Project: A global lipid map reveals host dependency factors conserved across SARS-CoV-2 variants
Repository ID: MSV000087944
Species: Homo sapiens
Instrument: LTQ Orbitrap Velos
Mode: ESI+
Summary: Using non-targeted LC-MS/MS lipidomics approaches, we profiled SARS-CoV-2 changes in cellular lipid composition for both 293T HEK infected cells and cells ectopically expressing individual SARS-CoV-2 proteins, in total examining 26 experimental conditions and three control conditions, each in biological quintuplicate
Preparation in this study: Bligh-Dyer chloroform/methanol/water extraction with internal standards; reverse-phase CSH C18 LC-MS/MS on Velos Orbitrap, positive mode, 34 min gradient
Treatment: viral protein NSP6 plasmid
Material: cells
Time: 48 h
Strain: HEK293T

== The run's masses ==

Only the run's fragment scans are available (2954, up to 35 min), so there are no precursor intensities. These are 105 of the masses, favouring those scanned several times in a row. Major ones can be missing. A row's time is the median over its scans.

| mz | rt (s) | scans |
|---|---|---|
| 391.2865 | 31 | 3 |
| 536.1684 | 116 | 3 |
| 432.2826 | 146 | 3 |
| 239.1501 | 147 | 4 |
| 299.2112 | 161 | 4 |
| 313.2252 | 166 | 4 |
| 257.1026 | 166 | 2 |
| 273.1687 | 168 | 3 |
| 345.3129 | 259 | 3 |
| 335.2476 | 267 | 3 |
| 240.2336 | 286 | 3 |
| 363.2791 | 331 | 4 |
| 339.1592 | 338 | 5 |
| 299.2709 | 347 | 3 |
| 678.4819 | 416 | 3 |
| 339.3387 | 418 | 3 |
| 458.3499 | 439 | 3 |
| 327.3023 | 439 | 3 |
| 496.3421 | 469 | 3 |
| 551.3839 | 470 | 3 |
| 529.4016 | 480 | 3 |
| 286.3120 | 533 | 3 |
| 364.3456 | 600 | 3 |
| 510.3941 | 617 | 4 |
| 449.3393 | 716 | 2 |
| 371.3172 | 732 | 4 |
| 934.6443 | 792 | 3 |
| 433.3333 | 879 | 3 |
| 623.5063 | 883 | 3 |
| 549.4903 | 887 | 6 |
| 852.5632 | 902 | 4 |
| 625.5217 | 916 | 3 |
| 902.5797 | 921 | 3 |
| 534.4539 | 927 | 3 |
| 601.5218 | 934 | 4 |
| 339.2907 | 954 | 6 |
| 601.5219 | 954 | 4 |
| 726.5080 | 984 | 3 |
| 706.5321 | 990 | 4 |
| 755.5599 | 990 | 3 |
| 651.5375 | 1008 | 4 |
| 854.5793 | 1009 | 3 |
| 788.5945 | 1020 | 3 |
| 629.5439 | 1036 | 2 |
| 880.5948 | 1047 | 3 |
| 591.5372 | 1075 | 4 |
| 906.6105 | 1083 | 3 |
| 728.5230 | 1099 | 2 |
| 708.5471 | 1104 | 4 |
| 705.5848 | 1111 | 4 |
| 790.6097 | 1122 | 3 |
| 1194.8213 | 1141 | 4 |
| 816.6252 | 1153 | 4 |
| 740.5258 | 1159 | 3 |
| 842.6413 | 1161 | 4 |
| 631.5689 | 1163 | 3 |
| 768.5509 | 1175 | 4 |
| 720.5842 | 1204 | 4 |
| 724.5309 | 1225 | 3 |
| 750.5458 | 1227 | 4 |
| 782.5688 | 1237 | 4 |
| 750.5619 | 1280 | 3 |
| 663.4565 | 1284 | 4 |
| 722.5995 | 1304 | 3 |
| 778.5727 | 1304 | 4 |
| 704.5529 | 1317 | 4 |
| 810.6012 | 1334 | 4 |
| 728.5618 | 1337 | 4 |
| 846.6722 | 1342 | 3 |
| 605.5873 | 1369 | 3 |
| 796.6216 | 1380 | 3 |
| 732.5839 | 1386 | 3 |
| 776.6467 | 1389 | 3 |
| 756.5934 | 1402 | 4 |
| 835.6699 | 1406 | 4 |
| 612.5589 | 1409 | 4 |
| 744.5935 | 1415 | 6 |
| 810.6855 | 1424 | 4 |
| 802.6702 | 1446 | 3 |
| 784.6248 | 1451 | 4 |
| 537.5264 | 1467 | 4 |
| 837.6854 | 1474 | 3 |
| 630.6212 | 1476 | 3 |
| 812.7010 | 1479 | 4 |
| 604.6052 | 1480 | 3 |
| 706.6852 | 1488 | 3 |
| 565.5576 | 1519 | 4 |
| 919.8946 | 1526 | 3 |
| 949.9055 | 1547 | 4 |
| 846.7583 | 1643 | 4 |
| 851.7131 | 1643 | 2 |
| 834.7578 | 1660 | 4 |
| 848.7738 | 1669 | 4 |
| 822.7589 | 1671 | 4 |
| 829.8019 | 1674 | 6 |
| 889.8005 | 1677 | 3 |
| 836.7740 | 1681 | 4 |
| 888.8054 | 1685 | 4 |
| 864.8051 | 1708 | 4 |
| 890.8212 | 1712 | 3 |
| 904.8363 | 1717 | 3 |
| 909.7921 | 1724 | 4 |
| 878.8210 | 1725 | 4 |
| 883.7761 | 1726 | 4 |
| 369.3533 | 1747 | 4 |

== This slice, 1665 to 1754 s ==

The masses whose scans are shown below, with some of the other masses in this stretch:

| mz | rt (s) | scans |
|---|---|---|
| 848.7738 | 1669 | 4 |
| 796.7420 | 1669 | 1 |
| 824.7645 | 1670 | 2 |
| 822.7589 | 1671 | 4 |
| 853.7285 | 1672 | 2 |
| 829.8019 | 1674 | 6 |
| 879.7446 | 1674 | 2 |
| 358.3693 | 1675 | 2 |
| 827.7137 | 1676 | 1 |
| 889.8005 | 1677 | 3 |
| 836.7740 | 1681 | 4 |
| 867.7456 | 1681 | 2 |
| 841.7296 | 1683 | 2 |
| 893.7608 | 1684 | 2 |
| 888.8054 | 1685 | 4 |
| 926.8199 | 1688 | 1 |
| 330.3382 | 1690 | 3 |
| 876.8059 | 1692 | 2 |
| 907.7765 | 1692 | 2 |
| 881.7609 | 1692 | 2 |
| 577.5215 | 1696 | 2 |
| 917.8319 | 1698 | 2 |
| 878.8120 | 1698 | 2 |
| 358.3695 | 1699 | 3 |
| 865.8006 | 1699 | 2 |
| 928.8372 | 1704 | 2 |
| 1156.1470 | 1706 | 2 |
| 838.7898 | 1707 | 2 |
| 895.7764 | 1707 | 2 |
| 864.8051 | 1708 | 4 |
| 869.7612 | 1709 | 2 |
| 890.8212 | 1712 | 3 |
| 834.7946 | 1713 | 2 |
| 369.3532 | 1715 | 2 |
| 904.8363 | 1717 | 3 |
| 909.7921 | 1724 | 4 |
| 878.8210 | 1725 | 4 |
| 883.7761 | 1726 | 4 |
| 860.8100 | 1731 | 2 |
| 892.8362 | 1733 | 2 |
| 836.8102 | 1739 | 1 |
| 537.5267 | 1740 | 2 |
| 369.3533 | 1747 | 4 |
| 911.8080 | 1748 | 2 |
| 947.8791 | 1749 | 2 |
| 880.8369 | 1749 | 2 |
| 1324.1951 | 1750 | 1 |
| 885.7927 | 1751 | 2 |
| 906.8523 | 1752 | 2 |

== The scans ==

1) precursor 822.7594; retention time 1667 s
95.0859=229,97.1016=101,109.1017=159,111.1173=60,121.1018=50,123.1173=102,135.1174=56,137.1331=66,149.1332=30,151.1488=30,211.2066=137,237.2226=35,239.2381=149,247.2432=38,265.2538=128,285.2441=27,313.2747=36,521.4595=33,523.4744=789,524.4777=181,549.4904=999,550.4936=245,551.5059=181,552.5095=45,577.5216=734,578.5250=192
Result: triacylglycerol; TG 48:1; C51H96O6; [M+NH4]+. Only the total of carbons and double bonds is known.
Peak assignments:
  95.0859 C7H11+
  97.1016 C7H13+
  109.1017 C8H13+
  111.1173 C8H15+
  121.1018 C9H13+
  123.1173 C9H15+
  135.1174 C10H15+
  137.1331 C10H17+
  211.2066 C14H27O+
  239.2381 C16H31O+
  265.2538 C18H33O+
  523.4744 C33H63O4+
  549.4904 C35H65O4+
  551.5059 C35H67O4+
  577.5216 C37H69O4+

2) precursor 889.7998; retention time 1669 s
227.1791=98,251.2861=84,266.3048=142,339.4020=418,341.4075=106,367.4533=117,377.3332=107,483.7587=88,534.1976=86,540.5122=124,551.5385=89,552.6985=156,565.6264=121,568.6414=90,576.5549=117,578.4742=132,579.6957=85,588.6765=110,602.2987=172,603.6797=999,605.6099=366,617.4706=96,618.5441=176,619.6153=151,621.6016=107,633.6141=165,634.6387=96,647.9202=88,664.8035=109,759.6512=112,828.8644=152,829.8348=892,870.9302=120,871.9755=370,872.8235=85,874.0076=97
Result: Best ion formula, uncertain: C55H105N2O6+. This ion alone may not settle the call.

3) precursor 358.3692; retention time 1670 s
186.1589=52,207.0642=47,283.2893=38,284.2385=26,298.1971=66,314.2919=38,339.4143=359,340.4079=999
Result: Best ion formula, uncertain: C22H48NO2+. Much of the strong signal is not assigned to this ion.

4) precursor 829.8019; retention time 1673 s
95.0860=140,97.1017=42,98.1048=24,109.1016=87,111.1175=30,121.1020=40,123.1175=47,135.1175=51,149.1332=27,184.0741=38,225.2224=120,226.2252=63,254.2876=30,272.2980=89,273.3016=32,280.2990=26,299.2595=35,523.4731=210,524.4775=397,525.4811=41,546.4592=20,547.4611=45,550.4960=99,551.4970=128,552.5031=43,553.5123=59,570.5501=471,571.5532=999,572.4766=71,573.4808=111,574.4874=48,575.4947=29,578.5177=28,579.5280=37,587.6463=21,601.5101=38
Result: Fragments with one fitting formula: 135.1175 C10H15+, 109.1016 C8H13+, 95.0860 C7H11+. No confident formula. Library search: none.

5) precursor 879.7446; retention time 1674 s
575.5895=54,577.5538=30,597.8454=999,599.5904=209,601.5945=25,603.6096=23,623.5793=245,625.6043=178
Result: Composition C55H100NaO6+; not identified further. A better scan would help confirm this.

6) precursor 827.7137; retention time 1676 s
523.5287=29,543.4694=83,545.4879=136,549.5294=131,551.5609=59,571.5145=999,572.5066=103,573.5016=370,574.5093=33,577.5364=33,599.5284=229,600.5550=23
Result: Comes out with scan 1, and the two masses fit one molecule, C51H96O6, as [M+NH4]+ there and [M+Na]+ here. The ion is then C51H96NaO6+.

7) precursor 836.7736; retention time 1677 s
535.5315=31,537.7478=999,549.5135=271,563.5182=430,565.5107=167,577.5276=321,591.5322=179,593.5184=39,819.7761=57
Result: Best ion formula, uncertain: C52H102NO6+.

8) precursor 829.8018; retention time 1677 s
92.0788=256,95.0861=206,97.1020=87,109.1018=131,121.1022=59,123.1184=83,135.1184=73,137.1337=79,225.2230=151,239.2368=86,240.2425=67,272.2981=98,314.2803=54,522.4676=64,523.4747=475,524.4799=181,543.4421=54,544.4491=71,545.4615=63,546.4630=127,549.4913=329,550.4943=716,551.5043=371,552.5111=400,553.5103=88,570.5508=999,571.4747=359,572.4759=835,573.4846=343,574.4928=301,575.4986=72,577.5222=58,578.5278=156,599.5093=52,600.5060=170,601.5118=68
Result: Fragments with one fitting formula: 121.1022 C9H13+, 109.1018 C8H13+, 97.1020 C7H13+, 95.0861 C7H11+. No confident formula. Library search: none.

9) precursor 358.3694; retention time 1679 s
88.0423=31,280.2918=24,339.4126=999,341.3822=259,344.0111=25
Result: Best ion formula, uncertain: C22H48NO2+. Much of the strong signal is not assigned to this ion.

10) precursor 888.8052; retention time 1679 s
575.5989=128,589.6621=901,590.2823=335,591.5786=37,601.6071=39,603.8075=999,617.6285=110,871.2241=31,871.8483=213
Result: Best ion formula, uncertain: C56H106NO6+. Much of the strong signal is not assigned to this ion.

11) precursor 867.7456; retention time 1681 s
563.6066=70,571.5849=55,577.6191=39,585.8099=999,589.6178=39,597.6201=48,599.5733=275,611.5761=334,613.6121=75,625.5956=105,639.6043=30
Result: Composition C54H100NaO6+; not identified further. A better scan would help confirm this.

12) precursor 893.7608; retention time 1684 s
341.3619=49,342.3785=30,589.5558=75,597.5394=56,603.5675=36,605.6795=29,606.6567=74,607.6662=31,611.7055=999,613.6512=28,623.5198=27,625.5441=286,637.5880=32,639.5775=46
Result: Best ion formula, uncertain: C56H102NaO6+. A better scan would help confirm this.

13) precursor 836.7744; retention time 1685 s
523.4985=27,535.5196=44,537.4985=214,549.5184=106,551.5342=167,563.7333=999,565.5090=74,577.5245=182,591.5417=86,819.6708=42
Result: Best ion formula, uncertain: C52H102NO6+. A better scan would help confirm this.

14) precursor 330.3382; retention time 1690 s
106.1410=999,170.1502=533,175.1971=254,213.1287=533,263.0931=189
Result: Best ion formula, uncertain: C20H44NO2+. Much of the strong signal is not assigned to this ion.

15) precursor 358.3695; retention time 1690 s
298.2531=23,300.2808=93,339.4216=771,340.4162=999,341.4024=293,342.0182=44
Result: Best ion formula, uncertain: C22H48NO2+. A better scan would help confirm this. Much of the strong signal is not assigned to this ion.

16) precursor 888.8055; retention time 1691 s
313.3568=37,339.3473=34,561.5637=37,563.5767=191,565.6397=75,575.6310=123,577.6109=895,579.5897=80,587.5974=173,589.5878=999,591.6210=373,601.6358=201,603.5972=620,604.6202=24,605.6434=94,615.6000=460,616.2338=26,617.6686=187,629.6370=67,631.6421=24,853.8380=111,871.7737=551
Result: Best ion formula, uncertain: C56H106NO6+.

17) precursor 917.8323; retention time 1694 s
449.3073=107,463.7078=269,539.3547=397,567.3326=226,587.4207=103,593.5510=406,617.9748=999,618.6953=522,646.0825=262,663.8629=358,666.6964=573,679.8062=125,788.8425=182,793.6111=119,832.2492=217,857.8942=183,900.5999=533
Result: Best ion formula, uncertain: C57H109N2O6+. This ion alone may not settle the call.

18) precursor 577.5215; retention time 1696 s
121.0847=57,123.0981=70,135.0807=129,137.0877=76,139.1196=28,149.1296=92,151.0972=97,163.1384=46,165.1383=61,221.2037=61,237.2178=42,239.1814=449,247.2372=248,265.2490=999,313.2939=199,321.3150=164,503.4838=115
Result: Best ion formula, uncertain: C37H69O4+. Much of the strong signal is not assigned to this ion.

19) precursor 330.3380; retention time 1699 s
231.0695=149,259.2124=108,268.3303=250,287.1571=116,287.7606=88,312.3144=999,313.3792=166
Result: Best ion formula, uncertain: C20H44NO2+. Much of the strong signal is not assigned to this ion.

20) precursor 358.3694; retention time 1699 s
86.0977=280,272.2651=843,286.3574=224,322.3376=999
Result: Best ion formula, uncertain: C22H48NO2+. Much of the strong signal is not assigned to this ion.

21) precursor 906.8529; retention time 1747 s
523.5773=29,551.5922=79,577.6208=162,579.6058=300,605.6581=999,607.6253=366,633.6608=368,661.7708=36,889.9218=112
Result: Composition C57H112NO6+; not identified further. A better scan would help confirm this.

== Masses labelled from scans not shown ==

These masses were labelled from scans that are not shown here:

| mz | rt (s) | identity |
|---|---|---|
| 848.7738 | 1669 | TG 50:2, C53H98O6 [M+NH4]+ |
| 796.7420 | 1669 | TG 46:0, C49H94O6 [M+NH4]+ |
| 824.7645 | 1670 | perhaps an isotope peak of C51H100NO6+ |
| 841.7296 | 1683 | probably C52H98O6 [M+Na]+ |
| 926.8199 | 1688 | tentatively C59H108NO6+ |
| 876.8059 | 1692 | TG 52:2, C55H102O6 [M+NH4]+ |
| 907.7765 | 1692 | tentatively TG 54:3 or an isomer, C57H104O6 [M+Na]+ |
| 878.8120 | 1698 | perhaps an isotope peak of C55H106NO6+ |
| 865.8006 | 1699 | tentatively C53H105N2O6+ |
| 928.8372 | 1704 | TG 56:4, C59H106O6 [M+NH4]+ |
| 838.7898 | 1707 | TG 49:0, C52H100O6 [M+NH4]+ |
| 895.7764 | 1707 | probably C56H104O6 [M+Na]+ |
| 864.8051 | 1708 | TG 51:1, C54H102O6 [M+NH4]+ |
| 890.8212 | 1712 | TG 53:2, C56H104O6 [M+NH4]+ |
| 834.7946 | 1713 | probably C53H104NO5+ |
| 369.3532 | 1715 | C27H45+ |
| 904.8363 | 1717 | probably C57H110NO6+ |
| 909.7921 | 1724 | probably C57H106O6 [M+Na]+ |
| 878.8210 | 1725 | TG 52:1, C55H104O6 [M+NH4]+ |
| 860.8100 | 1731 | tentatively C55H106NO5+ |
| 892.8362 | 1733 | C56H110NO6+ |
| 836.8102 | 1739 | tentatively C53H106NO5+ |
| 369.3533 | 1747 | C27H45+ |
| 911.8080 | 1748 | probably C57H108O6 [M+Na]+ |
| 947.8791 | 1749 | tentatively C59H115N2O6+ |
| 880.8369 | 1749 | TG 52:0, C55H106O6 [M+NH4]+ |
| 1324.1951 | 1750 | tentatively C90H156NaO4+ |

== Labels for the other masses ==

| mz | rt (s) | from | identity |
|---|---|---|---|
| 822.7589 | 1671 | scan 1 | TG 48:1, C51H96O6 [M+NH4]+ |
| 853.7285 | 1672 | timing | probably [M+Na]+ of the molecule that gives 848.7738 (TG 50:2) |
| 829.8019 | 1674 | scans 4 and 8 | unknown |
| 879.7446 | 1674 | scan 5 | probably C55H100NaO6+ |
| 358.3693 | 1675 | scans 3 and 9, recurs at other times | tentatively C22H48NO2+ (the spectrum may be mixed) (perhaps background, or a peak's tail) |
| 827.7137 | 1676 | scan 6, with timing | probably [M+Na]+ of the molecule that gives 822.7589 (TG 48:1) |
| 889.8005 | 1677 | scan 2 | tentatively C55H105N2O6+ |
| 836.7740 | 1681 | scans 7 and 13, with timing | probably [M+NH4]+ of the molecule that gives 841.7296 (C52H98O6) |
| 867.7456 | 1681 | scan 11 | probably C54H100NaO6+ |
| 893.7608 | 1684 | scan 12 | tentatively C56H102NaO6+ |
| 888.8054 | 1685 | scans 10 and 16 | tentatively C56H106NO6+ (the spectrum may be mixed) |
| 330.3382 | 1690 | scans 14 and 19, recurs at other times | tentatively C20H44NO2+ (the spectrum may be mixed) (perhaps background, or a peak's tail) |
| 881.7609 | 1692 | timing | probably [M+Na]+ of the molecule that gives 876.8059 (TG 52:2) |
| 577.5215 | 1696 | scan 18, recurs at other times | tentatively C37H69O4+ (the spectrum may be mixed) (perhaps background, or a peak's tail) |
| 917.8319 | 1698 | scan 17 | tentatively C57H109N2O6+ |
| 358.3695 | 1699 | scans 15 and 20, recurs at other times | tentatively C22H48NO2+ (the spectrum may be mixed) (perhaps background, or a peak's tail) |
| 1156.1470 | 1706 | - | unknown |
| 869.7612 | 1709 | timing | probably [M+Na]+ of the molecule that gives 864.8051 (TG 51:1) |
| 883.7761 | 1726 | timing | probably [M+Na]+ of the molecule that gives 878.8210 (TG 52:1) |
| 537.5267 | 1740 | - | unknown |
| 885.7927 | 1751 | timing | probably [M+Na]+ of the molecule that gives 880.8369 (TG 52:0) |
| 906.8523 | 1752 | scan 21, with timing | probably [M+NH4]+ of the molecule that gives 911.8080 (C57H108O6) |

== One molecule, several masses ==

- At 1669 s, 2 masses probably come from one molecule, TG 50:2 (C53H98O6): 848.7738 [M+NH4]+ and 853.7285 [M+Na]+.
- At 1671 s, 2 masses probably come from one molecule, TG 48:1 (C51H96O6): 822.7589 [M+NH4]+ and 827.7137 [M+Na]+.
- At 1683 s, 2 masses probably come from one molecule, C52H98O6: 841.7296 [M+Na]+ and 836.7740 [M+NH4]+.
- At 1692 s, 2 masses probably come from one molecule, TG 52:2 (C55H102O6): 876.8059 [M+NH4]+ and 881.7609 [M+Na]+.
- At 1708 s, 2 masses probably come from one molecule, TG 51:1 (C54H102O6): 864.8051 [M+NH4]+ and 869.7612 [M+Na]+.
- At 1725 s, 2 masses probably come from one molecule, TG 52:1 (C55H104O6): 878.8210 [M+NH4]+ and 883.7761 [M+Na]+.
- At 1748 s, 2 masses probably come from one molecule, C57H108O6: 911.8080 [M+Na]+ and 906.8523 [M+NH4]+.
- At 1749 s, 2 masses probably come from one molecule, TG 52:0 (C55H106O6): 880.8369 [M+NH4]+ and 885.7927 [M+Na]+.